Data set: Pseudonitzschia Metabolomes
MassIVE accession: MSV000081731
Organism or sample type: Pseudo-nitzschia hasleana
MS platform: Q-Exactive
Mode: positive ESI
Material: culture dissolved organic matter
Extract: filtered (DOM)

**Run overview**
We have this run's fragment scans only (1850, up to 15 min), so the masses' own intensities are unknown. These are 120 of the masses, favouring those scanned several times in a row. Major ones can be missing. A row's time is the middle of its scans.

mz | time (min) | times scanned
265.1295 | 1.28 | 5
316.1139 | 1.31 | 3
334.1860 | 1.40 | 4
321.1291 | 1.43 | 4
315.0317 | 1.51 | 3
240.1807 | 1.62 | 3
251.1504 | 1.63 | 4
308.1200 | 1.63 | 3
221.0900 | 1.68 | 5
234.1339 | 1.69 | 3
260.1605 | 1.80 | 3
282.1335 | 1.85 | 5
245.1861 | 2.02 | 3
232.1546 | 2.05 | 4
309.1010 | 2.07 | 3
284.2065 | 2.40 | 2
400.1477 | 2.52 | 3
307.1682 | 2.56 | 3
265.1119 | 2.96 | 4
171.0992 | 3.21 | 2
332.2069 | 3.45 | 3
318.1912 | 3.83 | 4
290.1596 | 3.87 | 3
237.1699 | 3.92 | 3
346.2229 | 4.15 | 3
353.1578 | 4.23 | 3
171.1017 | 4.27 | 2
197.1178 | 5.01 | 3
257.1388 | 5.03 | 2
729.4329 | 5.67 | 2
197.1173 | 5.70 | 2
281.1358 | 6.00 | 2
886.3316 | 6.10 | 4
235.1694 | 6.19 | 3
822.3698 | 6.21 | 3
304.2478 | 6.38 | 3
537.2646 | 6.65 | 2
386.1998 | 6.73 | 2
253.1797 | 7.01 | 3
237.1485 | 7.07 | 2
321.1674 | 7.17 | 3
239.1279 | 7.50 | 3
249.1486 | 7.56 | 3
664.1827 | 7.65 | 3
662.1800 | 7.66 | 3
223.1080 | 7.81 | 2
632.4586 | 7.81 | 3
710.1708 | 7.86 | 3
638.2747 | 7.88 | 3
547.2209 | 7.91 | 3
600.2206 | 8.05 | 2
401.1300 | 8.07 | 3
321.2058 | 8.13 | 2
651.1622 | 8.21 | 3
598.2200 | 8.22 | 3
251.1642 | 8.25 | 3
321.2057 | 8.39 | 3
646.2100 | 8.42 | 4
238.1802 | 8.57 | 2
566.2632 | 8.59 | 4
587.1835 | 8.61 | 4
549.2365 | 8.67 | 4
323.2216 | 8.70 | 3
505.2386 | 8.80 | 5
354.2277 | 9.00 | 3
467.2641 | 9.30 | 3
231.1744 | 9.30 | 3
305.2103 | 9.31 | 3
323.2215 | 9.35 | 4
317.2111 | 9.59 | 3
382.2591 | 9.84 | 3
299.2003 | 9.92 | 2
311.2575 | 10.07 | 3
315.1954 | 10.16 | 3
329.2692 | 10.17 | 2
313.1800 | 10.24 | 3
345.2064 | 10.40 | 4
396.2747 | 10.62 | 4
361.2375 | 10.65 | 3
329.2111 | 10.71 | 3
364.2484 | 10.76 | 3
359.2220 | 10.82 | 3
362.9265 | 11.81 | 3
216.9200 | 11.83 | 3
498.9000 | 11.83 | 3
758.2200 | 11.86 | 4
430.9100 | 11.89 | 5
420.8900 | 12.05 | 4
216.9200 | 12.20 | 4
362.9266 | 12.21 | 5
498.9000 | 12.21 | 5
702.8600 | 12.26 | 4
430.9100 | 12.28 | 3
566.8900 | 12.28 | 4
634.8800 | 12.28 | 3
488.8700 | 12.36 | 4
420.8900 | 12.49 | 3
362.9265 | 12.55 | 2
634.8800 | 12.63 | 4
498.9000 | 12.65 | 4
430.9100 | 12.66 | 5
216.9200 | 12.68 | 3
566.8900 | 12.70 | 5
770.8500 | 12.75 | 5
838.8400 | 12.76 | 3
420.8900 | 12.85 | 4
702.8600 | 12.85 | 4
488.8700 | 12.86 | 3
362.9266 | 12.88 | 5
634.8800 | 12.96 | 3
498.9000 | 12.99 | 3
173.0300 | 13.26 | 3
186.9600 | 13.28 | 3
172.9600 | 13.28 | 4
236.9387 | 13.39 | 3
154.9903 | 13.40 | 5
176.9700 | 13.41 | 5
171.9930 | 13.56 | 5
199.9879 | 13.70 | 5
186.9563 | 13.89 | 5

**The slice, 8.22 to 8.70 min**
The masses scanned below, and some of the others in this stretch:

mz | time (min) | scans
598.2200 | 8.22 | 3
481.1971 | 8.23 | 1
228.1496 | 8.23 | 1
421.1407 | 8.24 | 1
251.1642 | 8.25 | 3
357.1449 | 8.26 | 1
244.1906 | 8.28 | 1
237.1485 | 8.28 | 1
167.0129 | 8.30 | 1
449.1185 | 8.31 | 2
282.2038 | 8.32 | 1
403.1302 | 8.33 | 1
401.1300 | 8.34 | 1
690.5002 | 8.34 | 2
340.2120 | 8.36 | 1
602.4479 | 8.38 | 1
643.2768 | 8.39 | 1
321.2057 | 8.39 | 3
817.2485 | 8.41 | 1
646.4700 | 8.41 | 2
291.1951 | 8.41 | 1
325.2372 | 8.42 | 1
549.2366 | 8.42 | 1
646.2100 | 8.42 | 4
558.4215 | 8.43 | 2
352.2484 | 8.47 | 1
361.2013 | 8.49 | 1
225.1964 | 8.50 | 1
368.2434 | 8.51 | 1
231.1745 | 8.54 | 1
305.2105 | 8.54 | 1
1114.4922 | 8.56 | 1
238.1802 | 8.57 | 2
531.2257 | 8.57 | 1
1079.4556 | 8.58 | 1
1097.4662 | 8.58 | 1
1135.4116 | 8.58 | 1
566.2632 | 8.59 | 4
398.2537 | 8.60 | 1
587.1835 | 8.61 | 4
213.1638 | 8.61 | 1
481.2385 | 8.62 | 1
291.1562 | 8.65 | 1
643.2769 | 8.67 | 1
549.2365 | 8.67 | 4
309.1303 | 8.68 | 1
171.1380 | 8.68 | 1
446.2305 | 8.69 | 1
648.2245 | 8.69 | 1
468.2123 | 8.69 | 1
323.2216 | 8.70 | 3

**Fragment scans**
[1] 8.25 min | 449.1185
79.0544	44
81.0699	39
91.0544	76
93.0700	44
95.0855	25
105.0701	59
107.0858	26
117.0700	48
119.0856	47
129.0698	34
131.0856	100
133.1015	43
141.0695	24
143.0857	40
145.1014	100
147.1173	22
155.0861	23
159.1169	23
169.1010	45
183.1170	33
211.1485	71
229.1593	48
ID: Formula candidates: C20H21N2O10+ 0.32; C16H27NaO11P+ 0.22. Low-mass fragments fit 169.1010 C13H13+, 159.1169 C12H15+, 155.0861 C12H11+, 147.1173 C11H15+, 145.1014 C11H13+, 143.0857 C11H11+, 141.0695 C11H9+, 133.1015 C10H13+, 131.0856 C10H11+, 129.0698 C10H9+, 119.0856 C9H11+, 117.0700 C9H9+, 107.0858 C8H11+, 105.0701 C8H9+, 95.0855 C7H11+, 93.0700 C7H9+, 91.0544 C7H7+, 81.0699 C6H9+, 79.0544 C6H7+.

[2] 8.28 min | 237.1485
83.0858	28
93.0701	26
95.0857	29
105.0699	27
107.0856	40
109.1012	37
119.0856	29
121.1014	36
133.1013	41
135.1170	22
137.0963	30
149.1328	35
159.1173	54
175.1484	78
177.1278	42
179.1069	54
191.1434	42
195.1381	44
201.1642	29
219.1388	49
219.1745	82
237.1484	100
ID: The ion is C14H21O3+.
Fragment ions: 83.0858: C6H11+; 93.0701: C7H9+; 95.0857: C7H11+; 105.0699: C8H9+; 107.0856: C8H11+; 109.1012: C8H13+; 119.0856: C9H11+; 121.1014: C9H13+; 133.1013: C10H13+; 135.1170: C10H15+; 137.0963: C9H13O+; 149.1328: C11H17+ loss of C3H4O3; 159.1173: C12H15+ loss of C2H6O3; 175.1484: C13H19+ loss of CH2O3; 177.1278: C12H17O+ loss of C2H4O2; 179.1069: C11H15O2+ loss of C3H6O; 191.1434: C13H19O+ loss of CH2O2; 195.1381: C12H19O2+ loss of C2H2O; 219.1388: C14H19O2+ loss of H2O; 237.1484: C14H21O3+ precursor
Candidates for C14H20O3 [M+H]+, with the chance of each: CC(=O)C=C(C)C12OOC(C=C1C)CC2(C)C, p=0.37; CC(=O)C=C(C)C12OC1(C)C1OC1CC2(C)C, p=0.04; CC(=O)C=CC12OC1(C)C1(CCC2(C)C)CO1, p=0.03; not listed, p=0.56

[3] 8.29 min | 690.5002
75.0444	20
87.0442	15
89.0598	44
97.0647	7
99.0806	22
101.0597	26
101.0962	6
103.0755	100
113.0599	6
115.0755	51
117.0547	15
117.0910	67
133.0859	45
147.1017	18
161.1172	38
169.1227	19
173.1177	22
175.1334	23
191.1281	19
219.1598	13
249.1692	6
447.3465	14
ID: C33H72NO13+; most likely C33H68O13 as [M+NH4]+. No structure assigned.
Fragment ions: 75.0444: C3H7O2+; 87.0442: C4H7O2+; 89.0598: C4H9O2+; 97.0647: C6H9O+; 99.0806: C6H11O+; 101.0597: C5H9O2+; 101.0962: C6H13O+; 103.0755: C5H11O2+; 113.0599: C6H9O2+; 115.0755: C6H11O2+; 117.0547: C5H9O3+; 117.0910: C6H13O2+; 133.0859: C6H13O3+; 147.1017: C7H15O3+; 161.1172: C8H17O3+; 169.1227: C10H17O2+; 173.1177: C9H17O3+; 175.1334: C9H19O3+; 191.1281: C9H19O4+; 219.1598: C11H23O4+; 249.1692: C12H25O5+

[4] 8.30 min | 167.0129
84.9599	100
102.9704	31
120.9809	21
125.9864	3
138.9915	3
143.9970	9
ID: Likely inorganic or metal-containing ion.

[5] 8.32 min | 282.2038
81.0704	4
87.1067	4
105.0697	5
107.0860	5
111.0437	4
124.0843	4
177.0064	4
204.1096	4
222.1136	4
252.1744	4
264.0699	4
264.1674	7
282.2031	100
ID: The ion is C14H29NNaO3+. Another ion of the same compound would help confirm this.

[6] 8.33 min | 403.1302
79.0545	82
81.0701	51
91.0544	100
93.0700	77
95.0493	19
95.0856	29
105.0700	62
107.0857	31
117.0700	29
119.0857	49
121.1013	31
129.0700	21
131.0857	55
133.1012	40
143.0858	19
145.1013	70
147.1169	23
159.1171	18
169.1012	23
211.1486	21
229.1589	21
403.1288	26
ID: Formula candidates: C21H24O6P+ 0.29. Low-mass fragments fit 169.1012 C13H13+, 159.1171 C12H15+, 147.1169 C11H15+, 145.1013 C11H13+, 143.0858 C11H11+, 133.1012 C10H13+, 131.0857 C10H11+, 129.0700 C10H9+, 121.1013 C9H13+, 119.0857 C9H11+, 117.0700 C9H9+, 107.0857 C8H11+, 105.0700 C8H9+, 95.0856 C7H11+, 95.0493 C6H7O+, 93.0700 C7H9+, 91.0544 C7H7+, 81.0701 C6H9+, 79.0545 C6H7+.

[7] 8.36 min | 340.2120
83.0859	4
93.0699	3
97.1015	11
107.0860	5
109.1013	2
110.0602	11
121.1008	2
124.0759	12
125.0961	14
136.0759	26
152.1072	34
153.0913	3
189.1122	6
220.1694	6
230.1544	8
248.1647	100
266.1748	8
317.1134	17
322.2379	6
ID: Best ion formula, uncertain: C18H30NO5+.
Fragment ions: 97.1015: C7H13+; 107.0860: C8H11+; 110.0602: C6H8NO+; 124.0759: C7H10NO+; 125.0961: C8H13O+; 136.0759: C8H10NO+; 152.1072: C9H14NO+; 189.1122: C9H17O4+; 220.1694: C14H22NO+; 230.1544: C15H20NO+; 248.1647: C15H22NO2+ loss of C3H8O3; 266.1748: C15H24NO3+ loss of C3H6O2

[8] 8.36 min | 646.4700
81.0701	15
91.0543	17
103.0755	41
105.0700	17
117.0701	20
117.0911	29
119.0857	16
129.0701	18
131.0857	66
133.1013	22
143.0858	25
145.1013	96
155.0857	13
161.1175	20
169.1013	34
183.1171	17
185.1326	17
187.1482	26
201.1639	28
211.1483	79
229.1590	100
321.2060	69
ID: Formula candidates: C38H64NO7+ 0.22. Low-mass fragments fit 169.1013 C13H13+, 161.1175 C8H17O3+, 155.0857 C12H11+, 145.1013 C11H13+, 143.0858 C11H11+, 133.1013 C10H13+, 131.0857 C10H11+, 129.0701 C10H9+, 119.0857 C9H11+, 117.0911 C6H13O2+, 117.0701 C9H9+, 105.0700 C8H9+, 103.0755 C5H11O2+, 91.0543 C7H7+, 81.0701 C6H9+.

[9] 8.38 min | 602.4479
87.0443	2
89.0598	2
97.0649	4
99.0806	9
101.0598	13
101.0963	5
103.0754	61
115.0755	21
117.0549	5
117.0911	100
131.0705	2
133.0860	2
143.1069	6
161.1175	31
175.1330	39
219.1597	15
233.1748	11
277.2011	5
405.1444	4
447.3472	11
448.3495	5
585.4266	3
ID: C29H64NO11+; most likely C29H60O11 as [M+NH4]+. No structure assigned.
Fragment ions: 99.0806: C6H11O+; 101.0598: C5H9O2+; 101.0963: C6H13O+; 103.0754: C5H11O2+; 115.0755: C6H11O2+; 117.0549: C5H9O3+; 117.0911: C6H13O2+; 143.1069: C8H15O2+; 161.1175: C8H17O3+; 175.1330: C9H19O3+; 219.1597: C11H23O4+; 233.1748: C12H25O4+; 277.2011: C14H29O5+

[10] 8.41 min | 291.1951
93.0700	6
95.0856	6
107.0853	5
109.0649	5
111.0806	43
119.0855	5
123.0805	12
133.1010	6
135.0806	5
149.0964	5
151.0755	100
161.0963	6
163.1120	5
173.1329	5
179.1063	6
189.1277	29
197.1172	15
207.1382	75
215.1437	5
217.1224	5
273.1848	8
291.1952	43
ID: The ion is C18H27O3+.
Fragment ions: 93.0700: C7H9+; 95.0856: C7H11+; 107.0853: C8H11+; 109.0649: C7H9O+; 111.0806: C7H11O+; 119.0855: C9H11+; 123.0805: C8H11O+; 133.1010: C10H13+; 135.0806: C9H11O+; 149.0964: C10H13O+; 151.0755: C9H11O2+; 161.0963: C11H13O+; 163.1120: C11H15O+; 173.1329: C13H17+; 179.1063: C11H15O2+; 189.1277: C13H17O+; 197.1172: C11H17O3+ loss of C7H10; 207.1382: C13H19O2+ loss of C5H8O; 215.1437: C15H19O+ loss of C3H8O2; 217.1224: C14H17O2+ loss of C4H10O; 273.1848: C18H25O2+ loss of H2O; 291.1952: C18H27O3+ precursor

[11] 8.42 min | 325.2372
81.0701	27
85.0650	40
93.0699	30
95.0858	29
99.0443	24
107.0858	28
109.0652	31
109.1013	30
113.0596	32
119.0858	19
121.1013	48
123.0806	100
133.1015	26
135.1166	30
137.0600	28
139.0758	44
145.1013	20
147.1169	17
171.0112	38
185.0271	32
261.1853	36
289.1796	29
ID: Best ion formula, uncertain: C19H33O4+.
Fragment ions: 81.0701: C6H9+; 85.0650: C5H9O+; 93.0699: C7H9+; 95.0858: C7H11+; 99.0443: C5H7O2+; 107.0858: C8H11+; 109.0652: C7H9O+; 109.1013: C8H13+; 113.0596: C6H9O2+; 119.0858: C9H11+; 121.1013: C9H13+; 123.0806: C8H11O+; 133.1015: C10H13+; 135.1166: C10H15+; 137.0600: C8H9O2+; 139.0758: C8H11O2+; 145.1013: C11H13+; 147.1169: C11H15+; 261.1853: C17H25O2+

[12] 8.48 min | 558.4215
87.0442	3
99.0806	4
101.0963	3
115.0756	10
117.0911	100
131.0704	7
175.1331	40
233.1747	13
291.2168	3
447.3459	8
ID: [M+NH4]+ of C27H56O10; best candidate, uncertain: PPG (9), CC(O)COC(C)COC(C)COC(C)COC(C)COC(C)COC(C)COC(C)COC(C)CO. Likely class: Organooxygen compounds.
Fragment ions: 115.0756: C6H11O2+; 117.0911: C6H13O2+; 131.0704: C6H11O3+; 175.1331: C9H19O3+; 233.1747: C12H25O4+
Candidates for C27H56O10 [M+NH4]+, with the chance of each: PPG (9), CC(O)COC(C)COC(C)COC(C)COC(C)COC(C)COC(C)COC(C)COC(C)CO, p=0.67; not listed, p=0.33

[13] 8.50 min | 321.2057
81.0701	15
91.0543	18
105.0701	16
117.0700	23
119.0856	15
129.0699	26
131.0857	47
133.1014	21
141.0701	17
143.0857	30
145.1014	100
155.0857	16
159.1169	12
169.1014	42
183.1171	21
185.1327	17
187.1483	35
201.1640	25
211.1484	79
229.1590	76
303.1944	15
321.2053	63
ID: The ion is C19H29O4+.
Fragment ions: 81.0701: C6H9+; 91.0543: C7H7+; 105.0701: C8H9+; 117.0700: C9H9+; 119.0856: C9H11+; 129.0699: C10H9+; 131.0857: C10H11+; 133.1014: C10H13+; 141.0701: C11H9+; 143.0857: C11H11+; 145.1014: C11H13+; 155.0857: C12H11+; 159.1169: C12H15+; 169.1014: C13H13+; 185.1327: C14H17+; 187.1483: C14H19+; 201.1640: C15H21+; 211.1484: C16H19+; 229.1590: C16H21O+ loss of C3H8O3; 321.2053: C19H29O4+ precursor

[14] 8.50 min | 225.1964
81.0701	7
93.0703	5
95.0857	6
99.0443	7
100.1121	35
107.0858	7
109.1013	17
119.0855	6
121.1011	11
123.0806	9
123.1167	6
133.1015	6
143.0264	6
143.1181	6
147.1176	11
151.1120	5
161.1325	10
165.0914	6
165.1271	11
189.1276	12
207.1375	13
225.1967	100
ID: [M+H]+ of C13H24N2O; best candidate, uncertain: Dicyclohexylurea, O=C(NC1CCCCC1)NC1CCCCC1.
Fragment ions: 81.0701: C6H9+; 93.0703: C7H9+; 95.0857: C7H11+; 100.1121: C6H14N+; 107.0858: C8H11+; 109.1013: C8H13+; 119.0855: C9H11+; 121.1011: C9H13+; 123.0806: C8H11O+; 123.1167: C9H15+; 133.1015: C10H13+; 143.1181: C7H15N2O+ loss of C6H10; 147.1176: C11H15+; 151.1120: C10H15O+ loss of C3H10N2; 161.1325: C12H17+; 165.1271: C11H17O+ loss of C2H8N2; 225.1967: C13H25N2O+ precursor
Candidates for C13H24N2O [M+H]+, with the chance of each: Dicyclohexylurea, O=C(NC1CCCCC1)NC1CCCCC1, p=0.68; not listed, p=0.32

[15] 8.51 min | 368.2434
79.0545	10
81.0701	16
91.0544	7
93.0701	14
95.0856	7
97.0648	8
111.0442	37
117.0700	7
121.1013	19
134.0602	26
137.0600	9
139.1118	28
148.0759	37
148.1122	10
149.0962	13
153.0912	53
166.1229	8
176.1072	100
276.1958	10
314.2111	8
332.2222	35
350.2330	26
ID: The ion is C20H34NO5+.
Fragment ions: 79.0545: C6H7+; 81.0701: C6H9+; 91.0544: C7H7+; 93.0701: C7H9+; 95.0856: C7H11+; 97.0648: C6H9O+; 111.0442: C6H7O2+; 117.0700: C9H9+; 121.1013: C9H13+; 134.0602: C8H8NO+; 137.0600: C8H9O2+; 139.1118: C9H15O+; 148.0759: C9H10NO+; 148.1122: C10H14N+; 149.0962: C10H13O+; 153.0912: C9H13O2+; 166.1229: C10H16NO+; 176.1072: C11H14NO+; 276.1958: C17H26NO2+ loss of C3H8O3; 314.2111: C20H28NO2+ loss of 3 H2O; 332.2222: C20H30NO3+ loss of 2 H2O; 350.2330: C20H32NO4+ loss of H2O

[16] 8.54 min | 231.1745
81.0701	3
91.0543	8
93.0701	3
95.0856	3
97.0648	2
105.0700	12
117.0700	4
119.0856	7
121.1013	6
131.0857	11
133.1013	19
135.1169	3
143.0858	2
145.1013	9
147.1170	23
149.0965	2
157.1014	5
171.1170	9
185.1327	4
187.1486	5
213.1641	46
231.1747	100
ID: The ion is C16H23O+.
Fragment ions: 81.0701: C6H9+; 91.0543: C7H7+; 93.0701: C7H9+; 95.0856: C7H11+; 97.0648: C6H9O+; 105.0700: C8H9+; 117.0700: C9H9+; 119.0856: C9H11+; 121.1013: C9H13+; 131.0857: C10H11+; 133.1013: C10H13+ loss of C6H10O; 135.1169: C10H15+ loss of C6H8O; 143.0858: C11H11+ loss of C5H12O; 145.1013: C11H13+ loss of C5H10O; 147.1170: C11H15+ loss of C5H8O; 149.0965: C10H13O+ loss of C6H10; 157.1014: C12H13+ loss of C4H10O; 171.1170: C13H15+ loss of C3H8O; 185.1327: C14H17+ loss of C2H6O; 187.1486: C14H19+ loss of C2H4O; 213.1641: C16H21+ loss of H2O; 231.1747: C16H23O+ precursor

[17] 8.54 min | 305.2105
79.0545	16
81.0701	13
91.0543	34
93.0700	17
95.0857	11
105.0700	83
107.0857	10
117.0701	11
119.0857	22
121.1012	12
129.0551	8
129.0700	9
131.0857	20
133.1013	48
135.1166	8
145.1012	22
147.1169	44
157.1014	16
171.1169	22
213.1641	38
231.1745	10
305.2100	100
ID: The ion is C19H29O3+.
Fragment ions: 79.0545: C6H7+; 81.0701: C6H9+; 91.0543: C7H7+; 93.0700: C7H9+; 95.0857: C7H11+; 105.0700: C8H9+; 107.0857: C8H11+; 117.0701: C9H9+; 119.0857: C9H11+; 121.1012: C9H13+; 129.0551: C6H9O3+; 129.0700: C10H9+; 131.0857: C10H11+; 133.1013: C10H13+; 135.1166: C10H15+; 145.1012: C11H13+; 147.1169: C11H15+; 157.1014: C12H13+; 171.1169: C13H15+; 213.1641: C16H21+ loss of C3H8O3; 231.1745: C16H23O+ loss of C3H6O2; 305.2100: C19H29O3+ precursor

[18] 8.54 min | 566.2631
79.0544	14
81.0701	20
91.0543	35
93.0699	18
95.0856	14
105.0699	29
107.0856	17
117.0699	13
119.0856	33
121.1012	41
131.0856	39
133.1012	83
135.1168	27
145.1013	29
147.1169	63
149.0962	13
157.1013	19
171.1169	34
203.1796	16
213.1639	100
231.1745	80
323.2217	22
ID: Tentatively the lipid SQMG 16:4 (C25H40O11S, [M+NH4]+).
Fragment ions: 79.0544: C6H7+; 81.0701: C6H9+; 91.0543: C7H7+; 93.0699: C7H9+; 95.0856: C7H11+; 105.0699: C8H9+; 107.0856: C8H11+; 117.0699: C9H9+; 119.0856: C9H11+; 121.1012: C9H13+; 131.0856: C10H11+; 133.1012: C10H13+; 135.1168: C10H15+; 145.1013: C11H13+; 147.1169: C11H15+; 149.0962: C10H13O+; 157.1013: C12H13+; 171.1169: C13H15+; 203.1796: C15H23+; 213.1639: C16H21+; 231.1745: C16H23O+; 323.2217: C19H31O4+

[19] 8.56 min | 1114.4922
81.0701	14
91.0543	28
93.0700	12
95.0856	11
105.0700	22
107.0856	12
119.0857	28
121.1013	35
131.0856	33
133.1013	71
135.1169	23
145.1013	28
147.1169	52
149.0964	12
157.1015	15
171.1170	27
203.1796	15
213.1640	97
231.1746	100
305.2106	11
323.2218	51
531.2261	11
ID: Elutes with scan 18, and together they fit one molecule, C25H40O11S, as [M+NH4]+ there and [2M+NH4]+ here. Tentatively the lipid SQMG 16:4 (C25H40O11S, [2M+NH4]+). Another ion of the same compound would help confirm this.
Fragment ions: 81.0701: C6H9+; 91.0543: C7H7+; 93.0700: C7H9+; 95.0856: C7H11+; 105.0700: C8H9+; 107.0856: C8H11+; 119.0857: C9H11+; 121.1013: C9H13+; 131.0856: C10H11+; 133.1013: C10H13+; 135.1169: C10H15+; 145.1013: C11H13+; 147.1169: C11H15+; 149.0964: C10H13O+; 157.1015: C12H13+; 171.1170: C13H15+; 203.1796: C15H23+; 213.1640: C16H21+; 231.1746: C16H23O+; 305.2106: C19H29O3+; 323.2218: C19H31O4+

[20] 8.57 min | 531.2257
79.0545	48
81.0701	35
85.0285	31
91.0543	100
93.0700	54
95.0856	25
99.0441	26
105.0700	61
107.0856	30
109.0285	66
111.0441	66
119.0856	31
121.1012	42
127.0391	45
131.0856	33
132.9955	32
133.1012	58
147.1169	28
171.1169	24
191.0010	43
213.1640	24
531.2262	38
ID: Appears at about the same time as scan 18, and the two masses fit one molecule, C25H40O11S, as [M+NH4]+ there and [M+H-H2O]+ here. So this ion is probably C25H39O10S+.
Fragment ions: 79.0545: C6H7+; 81.0701: C6H9+; 85.0285: C4H5O2+; 91.0543: C7H7+; 93.0700: C7H9+; 95.0856: C7H11+; 99.0441: C5H7O2+; 105.0700: C8H9+; 107.0856: C8H11+; 109.0285: C6H5O2+; 111.0441: C6H7O2+; 119.0856: C9H11+; 121.1012: C9H13+; 127.0391: C6H7O3+; 131.0856: C10H11+; 132.9955: C4H5O3S+; 133.1012: C10H13+; 147.1169: C11H15+; 171.1169: C13H15+; 191.0010: C6H7O5S+; 213.1640: C16H21+; 531.2262: C25H39O10S+ precursor

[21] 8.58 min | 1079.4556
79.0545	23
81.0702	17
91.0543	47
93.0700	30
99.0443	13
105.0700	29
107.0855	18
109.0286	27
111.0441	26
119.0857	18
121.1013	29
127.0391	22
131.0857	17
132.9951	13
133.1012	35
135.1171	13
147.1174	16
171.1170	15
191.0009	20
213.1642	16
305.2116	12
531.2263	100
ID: Low-mass fragments fit 171.1170 C13H15+, 147.1174 C11H15+, 135.1171 C10H15+, 133.1012 C10H13+, 131.0857 C10H11+, 127.0391 C6H7O3+, 121.1013 C9H13+, 119.0857 C9H11+, 111.0441 C6H7O2+, 109.0286 C6H5O2+, 107.0855 C8H11+, 105.0700 C8H9+, 99.0443 C5H7O2+, 93.0700 C7H9+, 91.0543 C7H7+, 81.0702 C6H9+, 79.0545 C6H7+.

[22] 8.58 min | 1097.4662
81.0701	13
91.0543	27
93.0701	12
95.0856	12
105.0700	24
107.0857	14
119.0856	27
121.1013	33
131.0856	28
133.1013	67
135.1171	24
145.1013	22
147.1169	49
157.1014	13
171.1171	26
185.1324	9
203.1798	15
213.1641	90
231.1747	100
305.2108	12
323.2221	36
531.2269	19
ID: Comes out with scan 18, and the two masses fit one molecule, C25H40O11S, as [M+NH4]+ there and [2M+H]+ here. Tentatively the lipid SQMG 16:4 (C25H40O11S, [2M+H]+). Another ion of the same compound would help confirm this.
Fragment ions: 81.0701: C6H9+; 91.0543: C7H7+; 93.0701: C7H9+; 95.0856: C7H11+; 105.0700: C8H9+; 107.0857: C8H11+; 119.0856: C9H11+; 121.1013: C9H13+; 131.0856: C10H11+; 133.1013: C10H13+; 135.1171: C10H15+; 145.1013: C11H13+; 147.1169: C11H15+; 157.1014: C12H13+; 171.1171: C13H15+; 185.1324: C14H17+; 203.1798: C15H23+; 213.1641: C16H21+; 231.1747: C16H23O+; 305.2108: C19H29O3+; 323.2221: C19H31O4+

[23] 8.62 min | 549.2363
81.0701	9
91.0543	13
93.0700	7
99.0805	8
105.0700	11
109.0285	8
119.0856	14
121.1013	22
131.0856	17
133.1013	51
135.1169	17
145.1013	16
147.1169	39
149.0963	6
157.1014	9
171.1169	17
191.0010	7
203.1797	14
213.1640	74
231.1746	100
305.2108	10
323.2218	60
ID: Comes out with scan 18, and the two masses fit one molecule, C25H40O11S, as [M+NH4]+ there and [M+H]+ here. Tentatively the lipid SQMG 16:4 (C25H40O11S, [M+H]+).
Fragment ions: 81.0701: C6H9+; 91.0543: C7H7+; 93.0700: C7H9+; 99.0805: C6H11O+; 105.0700: C8H9+; 109.0285: C6H5O2+; 119.0856: C9H11+; 121.1013: C9H13+; 131.0856: C10H11+; 133.1013: C10H13+; 135.1169: C10H15+; 145.1013: C11H13+; 147.1169: C11H15+; 149.0963: C10H13O+; 157.1014: C12H13+; 171.1169: C13H15+; 191.0010: C6H7O5S+; 203.1797: C15H23+; 213.1640: C16H21+; 231.1746: C16H23O+; 305.2108: C19H29O3+; 323.2218: C19H31O4+

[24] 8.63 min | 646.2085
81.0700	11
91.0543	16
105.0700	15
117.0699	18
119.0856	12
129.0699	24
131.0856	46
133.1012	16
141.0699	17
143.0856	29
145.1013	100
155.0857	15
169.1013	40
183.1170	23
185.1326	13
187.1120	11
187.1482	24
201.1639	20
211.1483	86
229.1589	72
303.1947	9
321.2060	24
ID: Formula candidates: C38H32NO9+ 0.19. Low-mass fragments fit 169.1013 C13H13+, 155.0857 C12H11+, 145.1013 C11H13+, 143.0856 C11H11+, 141.0699 C11H9+, 133.1012 C10H13+, 131.0856 C10H11+, 129.0699 C10H9+, 119.0856 C9H11+, 117.0699 C9H9+, 105.0700 C8H9+, 91.0543 C7H7+, 81.0700 C6H9+.

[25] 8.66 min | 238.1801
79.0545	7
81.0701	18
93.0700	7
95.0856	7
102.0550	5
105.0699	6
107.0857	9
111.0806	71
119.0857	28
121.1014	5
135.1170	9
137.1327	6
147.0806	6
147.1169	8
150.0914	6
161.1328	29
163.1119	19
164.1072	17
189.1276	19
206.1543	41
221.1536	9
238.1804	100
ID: The ion is C14H24NO2+.
Fragment ions: 79.0545: C6H7+; 81.0701: C6H9+; 93.0700: C7H9+; 95.0856: C7H11+; 102.0550: C4H8NO2+; 105.0699: C8H9+; 107.0857: C8H11+; 111.0806: C7H11O+; 119.0857: C9H11+; 121.1014: C9H13+; 135.1170: C10H15+; 137.1327: C10H17+; 147.1169: C11H15+ loss of C3H9NO2; 150.0914: C9H12NO+ loss of C5H12O; 161.1328: C12H17+ loss of C2H7NO2; 163.1119: C11H15O+ loss of C3H9NO; 164.1072: C10H14NO+ loss of C4H10O; 189.1276: C13H17O+; 206.1543: C13H20NO+ loss of CH4O; 221.1536: C14H21O2+ loss of NH3; 238.1804: C14H24NO2+ precursor

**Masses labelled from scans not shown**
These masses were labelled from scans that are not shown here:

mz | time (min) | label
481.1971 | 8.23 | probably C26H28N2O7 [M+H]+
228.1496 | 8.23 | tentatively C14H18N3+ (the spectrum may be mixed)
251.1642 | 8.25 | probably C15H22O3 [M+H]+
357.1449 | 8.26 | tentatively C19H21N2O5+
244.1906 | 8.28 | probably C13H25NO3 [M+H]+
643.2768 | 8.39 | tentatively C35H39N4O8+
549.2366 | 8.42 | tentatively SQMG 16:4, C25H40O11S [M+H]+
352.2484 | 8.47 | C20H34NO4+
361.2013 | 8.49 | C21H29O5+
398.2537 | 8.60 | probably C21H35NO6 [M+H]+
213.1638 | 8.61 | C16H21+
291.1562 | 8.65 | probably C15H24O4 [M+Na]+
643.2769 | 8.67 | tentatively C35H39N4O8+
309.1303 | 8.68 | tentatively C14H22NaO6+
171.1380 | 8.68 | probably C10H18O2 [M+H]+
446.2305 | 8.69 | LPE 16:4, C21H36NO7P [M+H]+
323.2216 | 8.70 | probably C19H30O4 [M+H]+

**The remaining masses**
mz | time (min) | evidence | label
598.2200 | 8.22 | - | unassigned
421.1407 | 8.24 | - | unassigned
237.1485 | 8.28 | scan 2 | C14H21O3+
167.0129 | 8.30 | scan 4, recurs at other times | probably an inorganic or metal-containing ion (perhaps background, or a peak's tail)
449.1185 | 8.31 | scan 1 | unassigned
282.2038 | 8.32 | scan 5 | probably C14H29NNaO3+
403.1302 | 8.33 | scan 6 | unassigned
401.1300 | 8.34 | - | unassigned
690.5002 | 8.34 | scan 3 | probably C33H68O13 [M+NH4]+
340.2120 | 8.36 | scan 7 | tentatively C18H30NO5+
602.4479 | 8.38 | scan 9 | probably C29H60O11 [M+NH4]+
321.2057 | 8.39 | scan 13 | C19H29O4+
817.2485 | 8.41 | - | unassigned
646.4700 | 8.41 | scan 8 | unassigned
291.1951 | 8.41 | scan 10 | C18H27O3+
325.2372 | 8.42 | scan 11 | tentatively C19H33O4+
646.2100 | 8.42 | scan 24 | unassigned
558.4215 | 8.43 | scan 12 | tentatively PPG (9), C27H56O10 [M+NH4]+, usually a lab contaminant
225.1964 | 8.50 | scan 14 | tentatively Dicyclohexylurea, C13H24N2O [M+H]+, usually a lab contaminant
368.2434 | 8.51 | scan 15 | C20H34NO5+
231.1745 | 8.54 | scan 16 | C16H23O+
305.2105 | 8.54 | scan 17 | C19H29O3+
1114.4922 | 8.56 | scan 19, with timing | probably [2M+NH4]+ of the molecule that gives 1097.4662 (tentatively SQMG 16:4)
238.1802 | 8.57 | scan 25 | C14H24NO2+
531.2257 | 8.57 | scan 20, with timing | probably [M+H-H2O]+ of the molecule that gives 1097.4662 (tentatively SQMG 16:4)
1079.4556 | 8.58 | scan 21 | unassigned
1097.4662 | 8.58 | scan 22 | tentatively SQMG 16:4, C25H40O11S [2M+H]+
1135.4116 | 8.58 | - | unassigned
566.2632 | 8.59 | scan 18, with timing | probably [M+NH4]+ of the molecule that gives 549.2365 (tentatively SQMG 16:4)
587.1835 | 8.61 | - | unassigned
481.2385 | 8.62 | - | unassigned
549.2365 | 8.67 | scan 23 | tentatively SQMG 16:4, C25H40O11S [M+H]+
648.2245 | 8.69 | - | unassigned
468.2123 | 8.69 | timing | probably [M+Na]+ of the molecule that gives 446.2305 (LPE 16:4)

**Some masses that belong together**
- At 8.58 min, 3 masses probably come from one molecule, tentatively SQMG 16:4 (C25H40O11S): 1097.4662 [2M+H]+, 531.2257 [M+H-H2O]+ and 1114.4922 [2M+NH4]+.
- At 8.67 min, 2 masses probably come from one molecule, tentatively SQMG 16:4 (C25H40O11S): 549.2365 [M+H]+ and 566.2632 [M+NH4]+.
- At 8.69 min, 2 masses probably come from one molecule, LPE 16:4 (C21H36NO7P): 446.2305 [M+H]+ and 468.2123 [M+Na]+.